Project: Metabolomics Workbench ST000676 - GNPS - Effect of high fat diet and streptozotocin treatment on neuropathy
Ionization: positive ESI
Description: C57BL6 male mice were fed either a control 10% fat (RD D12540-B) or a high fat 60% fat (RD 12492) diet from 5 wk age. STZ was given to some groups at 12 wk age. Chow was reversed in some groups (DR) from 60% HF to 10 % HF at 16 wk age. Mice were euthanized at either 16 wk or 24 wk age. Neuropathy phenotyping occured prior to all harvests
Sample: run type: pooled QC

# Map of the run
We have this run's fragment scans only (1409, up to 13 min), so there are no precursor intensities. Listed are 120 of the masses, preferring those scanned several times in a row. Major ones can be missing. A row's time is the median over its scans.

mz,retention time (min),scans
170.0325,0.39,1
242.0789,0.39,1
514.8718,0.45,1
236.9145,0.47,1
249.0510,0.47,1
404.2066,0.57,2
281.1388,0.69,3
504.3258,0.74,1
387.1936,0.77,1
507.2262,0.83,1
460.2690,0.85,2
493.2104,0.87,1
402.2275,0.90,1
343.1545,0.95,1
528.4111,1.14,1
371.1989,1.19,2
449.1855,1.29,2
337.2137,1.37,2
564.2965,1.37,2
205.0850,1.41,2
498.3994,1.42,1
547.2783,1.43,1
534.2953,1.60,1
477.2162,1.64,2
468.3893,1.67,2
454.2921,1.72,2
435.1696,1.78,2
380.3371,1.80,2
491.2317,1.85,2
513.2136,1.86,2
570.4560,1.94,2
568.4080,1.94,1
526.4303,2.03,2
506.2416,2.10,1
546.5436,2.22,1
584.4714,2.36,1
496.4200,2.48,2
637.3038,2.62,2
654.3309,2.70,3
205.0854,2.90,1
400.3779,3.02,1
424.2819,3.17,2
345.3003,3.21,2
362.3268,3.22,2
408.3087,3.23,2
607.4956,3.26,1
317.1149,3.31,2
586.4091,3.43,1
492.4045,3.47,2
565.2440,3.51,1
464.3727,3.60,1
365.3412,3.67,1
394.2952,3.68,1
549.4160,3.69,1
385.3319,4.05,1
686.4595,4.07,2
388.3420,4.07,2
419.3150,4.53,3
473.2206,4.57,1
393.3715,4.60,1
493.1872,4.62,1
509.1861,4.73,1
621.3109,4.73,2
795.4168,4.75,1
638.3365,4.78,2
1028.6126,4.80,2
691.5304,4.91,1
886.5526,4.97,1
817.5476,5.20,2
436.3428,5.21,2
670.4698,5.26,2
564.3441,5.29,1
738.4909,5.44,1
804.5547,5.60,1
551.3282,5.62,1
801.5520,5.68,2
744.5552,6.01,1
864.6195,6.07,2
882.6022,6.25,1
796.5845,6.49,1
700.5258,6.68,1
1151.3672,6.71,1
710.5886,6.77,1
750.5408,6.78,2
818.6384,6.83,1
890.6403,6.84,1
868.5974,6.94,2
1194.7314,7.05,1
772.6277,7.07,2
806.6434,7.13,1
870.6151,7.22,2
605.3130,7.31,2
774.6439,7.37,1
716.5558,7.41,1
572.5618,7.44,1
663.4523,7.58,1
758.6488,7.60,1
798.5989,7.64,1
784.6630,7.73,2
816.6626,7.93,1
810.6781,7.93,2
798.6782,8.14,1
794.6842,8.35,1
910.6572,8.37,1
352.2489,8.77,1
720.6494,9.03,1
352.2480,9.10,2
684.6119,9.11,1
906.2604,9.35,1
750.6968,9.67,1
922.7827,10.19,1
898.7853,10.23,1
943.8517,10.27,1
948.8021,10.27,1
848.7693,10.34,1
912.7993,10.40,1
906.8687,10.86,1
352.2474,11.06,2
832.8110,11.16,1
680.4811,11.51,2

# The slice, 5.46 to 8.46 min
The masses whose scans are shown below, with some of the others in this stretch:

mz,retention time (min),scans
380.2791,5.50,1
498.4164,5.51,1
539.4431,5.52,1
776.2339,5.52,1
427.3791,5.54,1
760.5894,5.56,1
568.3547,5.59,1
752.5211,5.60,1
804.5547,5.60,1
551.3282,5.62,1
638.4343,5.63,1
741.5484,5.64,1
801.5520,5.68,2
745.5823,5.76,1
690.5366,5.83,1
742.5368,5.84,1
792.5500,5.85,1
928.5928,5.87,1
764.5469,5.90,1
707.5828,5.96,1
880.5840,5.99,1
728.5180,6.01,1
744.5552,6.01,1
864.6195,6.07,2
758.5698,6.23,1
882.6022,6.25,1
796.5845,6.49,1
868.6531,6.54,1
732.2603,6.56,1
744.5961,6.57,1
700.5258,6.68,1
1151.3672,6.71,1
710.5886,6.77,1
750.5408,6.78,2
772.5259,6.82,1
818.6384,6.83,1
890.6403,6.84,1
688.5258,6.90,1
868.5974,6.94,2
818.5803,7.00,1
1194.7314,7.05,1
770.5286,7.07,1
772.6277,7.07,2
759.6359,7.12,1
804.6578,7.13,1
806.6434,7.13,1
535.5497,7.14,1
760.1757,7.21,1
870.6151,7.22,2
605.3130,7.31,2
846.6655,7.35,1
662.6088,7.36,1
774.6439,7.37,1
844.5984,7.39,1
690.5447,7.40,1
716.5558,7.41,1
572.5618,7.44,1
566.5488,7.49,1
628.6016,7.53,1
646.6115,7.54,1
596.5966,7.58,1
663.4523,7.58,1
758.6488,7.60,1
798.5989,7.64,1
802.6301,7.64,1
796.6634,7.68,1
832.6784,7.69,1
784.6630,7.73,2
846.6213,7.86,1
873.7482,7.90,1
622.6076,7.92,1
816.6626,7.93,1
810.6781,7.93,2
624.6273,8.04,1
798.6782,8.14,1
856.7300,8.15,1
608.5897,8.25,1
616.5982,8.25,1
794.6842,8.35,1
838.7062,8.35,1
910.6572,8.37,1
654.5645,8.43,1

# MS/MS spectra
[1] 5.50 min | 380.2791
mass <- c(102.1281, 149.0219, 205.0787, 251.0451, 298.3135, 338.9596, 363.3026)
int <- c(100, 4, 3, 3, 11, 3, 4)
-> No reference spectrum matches. Candidate ion formulas, none certain: C22H38NO4+ 0.43. Small ions: 102.1281 C6H16N+.

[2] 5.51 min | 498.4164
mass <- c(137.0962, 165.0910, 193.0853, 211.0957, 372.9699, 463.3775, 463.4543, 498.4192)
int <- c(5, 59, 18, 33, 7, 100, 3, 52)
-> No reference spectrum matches. Candidate ion formulas, none certain: C29H56NO5+ 0.72. Losses from the precursor: H2O + NH3 to 463.3775.

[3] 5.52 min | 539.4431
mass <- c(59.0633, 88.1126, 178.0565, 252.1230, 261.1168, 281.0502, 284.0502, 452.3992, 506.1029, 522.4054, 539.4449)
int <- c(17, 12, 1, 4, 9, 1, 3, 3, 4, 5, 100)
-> Best ion formula, uncertain: C31H59N2O5+. Another ion of the same compound would help confirm this.

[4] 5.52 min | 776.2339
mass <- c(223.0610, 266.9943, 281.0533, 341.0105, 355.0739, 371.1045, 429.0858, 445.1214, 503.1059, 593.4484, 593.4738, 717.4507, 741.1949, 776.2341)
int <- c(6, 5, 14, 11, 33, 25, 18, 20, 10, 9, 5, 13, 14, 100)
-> Reads as siloxane background ion.

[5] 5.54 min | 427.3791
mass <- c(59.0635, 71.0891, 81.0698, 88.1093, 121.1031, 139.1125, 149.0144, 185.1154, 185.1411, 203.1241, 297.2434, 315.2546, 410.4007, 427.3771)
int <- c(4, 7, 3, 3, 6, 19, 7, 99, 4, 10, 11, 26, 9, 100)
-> Composition C26H51O4+; not identified further. A better scan would help confirm this.

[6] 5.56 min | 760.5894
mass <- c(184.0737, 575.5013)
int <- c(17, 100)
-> Probably PC 34:1, C42H82NO8P, as [M+H]+. A better scan would help confirm this.

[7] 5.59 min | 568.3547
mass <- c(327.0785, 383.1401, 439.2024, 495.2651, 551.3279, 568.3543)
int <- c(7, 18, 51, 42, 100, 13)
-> C34H51NO4P+; most likely C34H47O4P as [M+NH4]+. No structure assigned.
Ranked candidates for C34H47O4P [M+NH4]+:
  bis(2,4-ditert-butylphenyl) phenyl phosphate, CC(C)(C)c1ccc(OP(=O)(Oc2ccccc2)Oc2ccc(C(C)(C)C)cc2C(C)(C)C)c(C(C)(C)C)c1 (0.22)
  CC(C)(C)c1ccc(OP(=O)(Oc2ccc(C(C)(C)C)cc2)Oc2ccc(C(C)(C)C)cc2C(C)(C)C)cc1 (in silico) (0.12)
  something else (0.66)

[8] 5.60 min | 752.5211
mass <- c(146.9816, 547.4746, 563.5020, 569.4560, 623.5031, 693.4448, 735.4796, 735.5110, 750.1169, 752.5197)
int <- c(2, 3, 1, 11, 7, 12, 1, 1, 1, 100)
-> C40H76NNaO8P+; most likely C40H76NO8P as [M+Na]+. No structure assigned. A better scan would help confirm this.

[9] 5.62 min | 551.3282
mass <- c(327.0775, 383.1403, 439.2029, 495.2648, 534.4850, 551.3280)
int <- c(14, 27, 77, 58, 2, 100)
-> Elutes with scan 7, and together they fit one molecule, C34H47O4P, as [M+NH4]+ there and [M+H]+ here. Tentatively bis(2,4-ditert-butylphenyl) phenyl phosphate, CC(C)(C)c1ccc(OP(=O)(Oc2ccccc2)Oc2ccc(C(C)(C)C)cc2C(C)(C)C)c(C(C)(C)C)c1 (C34H47O4P, [M+H]+).
Ranked candidates for C34H47O4P [M+H]+:
  bis(2,4-ditert-butylphenyl) phenyl phosphate, CC(C)(C)c1ccc(OP(=O)(Oc2ccccc2)Oc2ccc(C(C)(C)C)cc2C(C)(C)C)c(C(C)(C)C)c1 (0.55)
  something else (0.45)

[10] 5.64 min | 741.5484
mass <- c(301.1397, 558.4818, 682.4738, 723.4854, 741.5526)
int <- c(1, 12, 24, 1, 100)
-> Probably SM 34:1;O3, C39H79N2O7P, as [M+Na]+.

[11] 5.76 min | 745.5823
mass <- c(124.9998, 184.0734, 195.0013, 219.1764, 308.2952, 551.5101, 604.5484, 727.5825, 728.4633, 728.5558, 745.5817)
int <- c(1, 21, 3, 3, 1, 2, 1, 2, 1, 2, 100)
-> A weak lead: SM 36:2;O3, C41H81N2O7P, [M+H]+.

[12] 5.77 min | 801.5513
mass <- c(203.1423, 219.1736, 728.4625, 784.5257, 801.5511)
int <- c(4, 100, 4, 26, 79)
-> Tentatively Irganox 3114, CC(C)(C)c1cc(Cn2c(=O)n(Cc3cc(C(C)(C)C)c(O)c(C(C)(C)C)c3)c(=O)n(Cc3cc(C(C)(C)C)c(O)c(C(C)(C)C)c3)c2=O)cc(C(C)(C)C)c1O (C48H69N3O6, [M+NH4]+).
Ranked candidates for C48H69N3O6 [M+NH4]+:
  Irganox 3114, CC(C)(C)c1cc(Cn2c(=O)n(Cc3cc(C(C)(C)C)c(O)c(C(C)(C)C)c3)c(=O)n(Cc3cc(C(C)(C)C)c(O)c(C(C)(C)C)c3)c2=O)cc(C(C)(C)C)c1O (0.66)
  something else (0.34)

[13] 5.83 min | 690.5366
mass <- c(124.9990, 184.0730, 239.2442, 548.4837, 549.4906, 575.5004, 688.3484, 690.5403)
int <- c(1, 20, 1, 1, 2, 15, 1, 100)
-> Probably PC O-30:1, C38H76NO7P, as [M+H]+.

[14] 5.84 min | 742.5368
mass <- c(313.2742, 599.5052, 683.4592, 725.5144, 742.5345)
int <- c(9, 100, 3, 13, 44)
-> [M+NH4]+ of C41H73O8P; a weak lead is CCCCCC=CCC=CCC=CCC=CCCCC(=O)OC(COC(=O)CCCCCCCCCCCCCCC)COP(=O)(O)OCC or something close to it. Class: Glycerophospholipids.

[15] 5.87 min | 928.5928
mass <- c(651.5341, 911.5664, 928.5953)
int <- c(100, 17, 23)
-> A weak lead: PI 40:6, C49H83O13P, [M+NH4]+.

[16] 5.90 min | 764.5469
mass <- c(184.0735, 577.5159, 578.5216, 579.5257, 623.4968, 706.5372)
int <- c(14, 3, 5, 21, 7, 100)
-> A weak lead: PS 34:0, C40H78NO10P, [M+H]+. A better scan would help confirm this.

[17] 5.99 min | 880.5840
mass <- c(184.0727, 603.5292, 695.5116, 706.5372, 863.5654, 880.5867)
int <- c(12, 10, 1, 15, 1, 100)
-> Best ion formula, uncertain: C45H87NO13P+. A better scan would help confirm this.

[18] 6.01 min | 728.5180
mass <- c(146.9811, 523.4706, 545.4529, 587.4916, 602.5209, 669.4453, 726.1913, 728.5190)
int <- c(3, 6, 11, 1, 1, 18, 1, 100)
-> C38H76NNaO8P+; most likely C38H76NO8P as [M+Na]+. No structure assigned.

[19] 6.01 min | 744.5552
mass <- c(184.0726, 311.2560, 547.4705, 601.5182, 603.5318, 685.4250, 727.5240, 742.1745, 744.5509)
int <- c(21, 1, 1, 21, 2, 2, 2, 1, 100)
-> Best ion formula, uncertain: C41H79NO8P+.

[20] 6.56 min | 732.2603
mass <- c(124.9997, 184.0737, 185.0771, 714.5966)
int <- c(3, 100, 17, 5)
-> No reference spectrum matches. Candidate ion formulas, none certain: C37H43NNaO13+ 0.15.

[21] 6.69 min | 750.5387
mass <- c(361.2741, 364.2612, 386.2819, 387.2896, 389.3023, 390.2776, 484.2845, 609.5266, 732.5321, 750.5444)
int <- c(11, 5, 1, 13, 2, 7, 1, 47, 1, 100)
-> C43H77NO7P+; most likely C43H76NO7P as [M+H]+. No structure assigned.

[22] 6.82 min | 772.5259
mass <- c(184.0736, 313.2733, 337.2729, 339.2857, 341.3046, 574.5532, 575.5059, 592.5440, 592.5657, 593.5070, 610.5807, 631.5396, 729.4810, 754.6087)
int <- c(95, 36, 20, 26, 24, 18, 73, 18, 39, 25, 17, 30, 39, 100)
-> Appears at about the same time as scan 21, and the two masses fit one molecule, C43H76NO7P, as [M+H]+ there and [M+Na]+ here. So this ion is probably C43H76NNaO7P+.

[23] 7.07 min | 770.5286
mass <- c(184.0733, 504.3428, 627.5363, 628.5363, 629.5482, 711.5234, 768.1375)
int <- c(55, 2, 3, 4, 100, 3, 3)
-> Best ion formula, uncertain: C40H78NNaO9P+. Another ion of the same compound would help confirm this.

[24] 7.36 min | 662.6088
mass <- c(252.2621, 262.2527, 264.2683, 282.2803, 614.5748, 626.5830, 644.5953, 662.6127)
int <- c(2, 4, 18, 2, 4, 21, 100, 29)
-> The ion is best explained as C42H80NO4+.

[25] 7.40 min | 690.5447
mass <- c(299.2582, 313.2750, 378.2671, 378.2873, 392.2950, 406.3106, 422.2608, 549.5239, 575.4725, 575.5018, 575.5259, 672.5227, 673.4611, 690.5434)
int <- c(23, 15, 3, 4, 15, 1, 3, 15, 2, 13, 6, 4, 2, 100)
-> Composition C38H77NO7P+; not identified further. Class: Glycerophospholipids.

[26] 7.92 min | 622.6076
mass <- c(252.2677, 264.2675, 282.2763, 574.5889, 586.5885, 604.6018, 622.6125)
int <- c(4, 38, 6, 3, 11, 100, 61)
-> Composition C40H80NO3+; not identified further.

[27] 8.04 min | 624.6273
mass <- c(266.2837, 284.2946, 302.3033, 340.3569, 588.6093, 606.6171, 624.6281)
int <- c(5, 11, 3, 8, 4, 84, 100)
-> Composition C40H82NO3+; not identified further.

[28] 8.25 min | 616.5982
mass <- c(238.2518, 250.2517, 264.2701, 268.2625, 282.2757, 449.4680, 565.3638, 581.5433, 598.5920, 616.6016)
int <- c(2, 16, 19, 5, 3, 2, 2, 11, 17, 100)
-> Lipid: Cer 41:2;O2 (C41H79NO3, [M+H-H2O]+). Sum composition; the individual chains are not resolved.

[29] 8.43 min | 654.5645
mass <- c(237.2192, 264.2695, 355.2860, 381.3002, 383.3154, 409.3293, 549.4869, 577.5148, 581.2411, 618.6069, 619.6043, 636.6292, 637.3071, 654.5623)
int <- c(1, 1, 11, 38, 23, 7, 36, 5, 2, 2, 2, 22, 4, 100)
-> Composition C39H76NO6+; not identified further. Class: Glycerolipids.

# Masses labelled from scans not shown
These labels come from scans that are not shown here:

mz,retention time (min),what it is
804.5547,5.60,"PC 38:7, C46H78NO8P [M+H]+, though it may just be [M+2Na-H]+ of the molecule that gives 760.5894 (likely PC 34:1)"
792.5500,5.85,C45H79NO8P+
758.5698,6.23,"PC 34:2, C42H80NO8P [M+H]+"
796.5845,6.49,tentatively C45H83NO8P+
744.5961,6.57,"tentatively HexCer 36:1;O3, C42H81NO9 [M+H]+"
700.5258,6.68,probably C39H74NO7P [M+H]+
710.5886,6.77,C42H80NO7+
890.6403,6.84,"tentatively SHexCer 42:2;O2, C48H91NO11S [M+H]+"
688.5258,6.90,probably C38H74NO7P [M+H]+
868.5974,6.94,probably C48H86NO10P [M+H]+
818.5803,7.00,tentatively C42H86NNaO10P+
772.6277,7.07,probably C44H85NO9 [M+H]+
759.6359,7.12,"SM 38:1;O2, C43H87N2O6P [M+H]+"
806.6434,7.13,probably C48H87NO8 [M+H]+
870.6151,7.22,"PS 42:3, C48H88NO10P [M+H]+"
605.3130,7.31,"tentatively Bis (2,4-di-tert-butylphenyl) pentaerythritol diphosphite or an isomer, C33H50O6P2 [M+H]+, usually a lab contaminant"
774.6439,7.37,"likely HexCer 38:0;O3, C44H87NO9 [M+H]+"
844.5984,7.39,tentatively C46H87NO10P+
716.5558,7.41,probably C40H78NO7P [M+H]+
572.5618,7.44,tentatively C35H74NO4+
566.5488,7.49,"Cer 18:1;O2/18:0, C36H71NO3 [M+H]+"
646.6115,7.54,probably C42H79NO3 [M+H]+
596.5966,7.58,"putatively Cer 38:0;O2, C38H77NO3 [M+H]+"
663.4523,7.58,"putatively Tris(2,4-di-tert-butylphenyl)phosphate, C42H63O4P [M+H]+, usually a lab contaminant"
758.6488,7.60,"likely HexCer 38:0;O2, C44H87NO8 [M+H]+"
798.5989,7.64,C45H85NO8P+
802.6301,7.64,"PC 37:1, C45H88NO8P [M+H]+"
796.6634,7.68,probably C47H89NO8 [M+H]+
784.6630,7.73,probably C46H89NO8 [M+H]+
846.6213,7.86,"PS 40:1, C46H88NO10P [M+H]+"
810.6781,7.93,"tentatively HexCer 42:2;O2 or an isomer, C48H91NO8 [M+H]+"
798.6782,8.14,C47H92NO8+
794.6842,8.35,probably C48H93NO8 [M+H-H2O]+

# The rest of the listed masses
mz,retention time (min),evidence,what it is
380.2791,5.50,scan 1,unlabelled
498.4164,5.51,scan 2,unlabelled
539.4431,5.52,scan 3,tentatively C31H59N2O5+
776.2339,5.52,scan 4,probably a siloxane background ion
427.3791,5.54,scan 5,probably C26H51O4+
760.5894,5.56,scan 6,"likely PC 34:1, C42H82NO8P [M+H]+"
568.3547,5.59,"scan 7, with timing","probably [M+NH4]+ of the molecule that gives 551.3282 (tentatively bis(2,4-ditert-butylphenyl) phenyl phosphate), usually a lab contaminant"
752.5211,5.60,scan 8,probably C40H76NO8P [M+Na]+
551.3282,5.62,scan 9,"tentatively bis(2,4-ditert-butylphenyl) phenyl phosphate, C34H47O4P [M+H]+, usually a lab contaminant"
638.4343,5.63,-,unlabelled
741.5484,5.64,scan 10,"likely SM 34:1;O3, C39H79N2O7P [M+Na]+"
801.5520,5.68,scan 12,"tentatively Irganox 3114, C48H69N3O6 [M+NH4]+, usually a lab contaminant"
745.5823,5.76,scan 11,"tentatively SM 36:2;O3, C41H81N2O7P [M+H]+"
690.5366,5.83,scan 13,"likely PC O-30:1, C38H76NO7P [M+H]+"
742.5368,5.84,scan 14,"tentatively CCCCCC=CCC=CCC=CCC=CCCCC(=O)OC(COC(=O)CCCCCCCCCCCCCCC)COP(=O)(O)OCC or an isomer, C41H73O8P [M+NH4]+"
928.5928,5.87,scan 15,"tentatively PI 40:6, C49H83O13P [M+NH4]+"
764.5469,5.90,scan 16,"tentatively PS 34:0, C40H78NO10P [M+H]+"
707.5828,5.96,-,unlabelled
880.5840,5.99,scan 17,tentatively C45H87NO13P+
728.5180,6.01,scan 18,probably C38H76NO8P [M+Na]+
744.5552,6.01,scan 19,tentatively C41H79NO8P+
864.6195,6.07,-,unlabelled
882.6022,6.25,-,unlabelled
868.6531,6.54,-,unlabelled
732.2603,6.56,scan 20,unlabelled
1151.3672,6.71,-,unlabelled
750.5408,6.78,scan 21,probably C43H76NO7P [M+H]+
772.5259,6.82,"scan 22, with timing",probably [M+Na]+ of the molecule that gives 750.5408 (C43H76NO7P)
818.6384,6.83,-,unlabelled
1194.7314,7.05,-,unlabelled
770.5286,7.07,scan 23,tentatively C40H78NNaO9P+
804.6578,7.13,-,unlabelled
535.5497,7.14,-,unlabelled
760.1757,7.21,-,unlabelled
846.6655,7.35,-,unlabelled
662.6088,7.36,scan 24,C42H80NO4+
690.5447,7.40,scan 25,C38H77NO7P+
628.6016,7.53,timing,probably [M+H-H2O]+ of the molecule that gives 646.6115 (C42H79NO3)
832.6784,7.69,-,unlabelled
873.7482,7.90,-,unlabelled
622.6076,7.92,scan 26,C40H80NO3+
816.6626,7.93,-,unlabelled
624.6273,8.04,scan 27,C40H82NO3+
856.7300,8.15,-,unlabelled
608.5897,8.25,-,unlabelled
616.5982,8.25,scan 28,"Cer 41:2;O2, C41H79NO3 [M+H-H2O]+"
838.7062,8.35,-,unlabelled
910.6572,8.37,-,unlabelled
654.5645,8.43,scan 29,C39H76NO6+

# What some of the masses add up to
- At 5.62 min, 2 masses probably come from one molecule, tentatively bis(2,4-ditert-butylphenyl) phenyl phosphate (C34H47O4P), usually a lab contaminant: 551.3282 [M+H]+ and 568.3547 [M+NH4]+.
- At 6.78 min, 2 masses probably come from one molecule, C43H76NO7P: 750.5408 [M+H]+ and 772.5259 [M+Na]+.
- At 7.54 min, 2 masses probably come from one molecule, C42H79NO3: 646.6115 [M+H]+ and 628.6016 [M+H-H2O]+.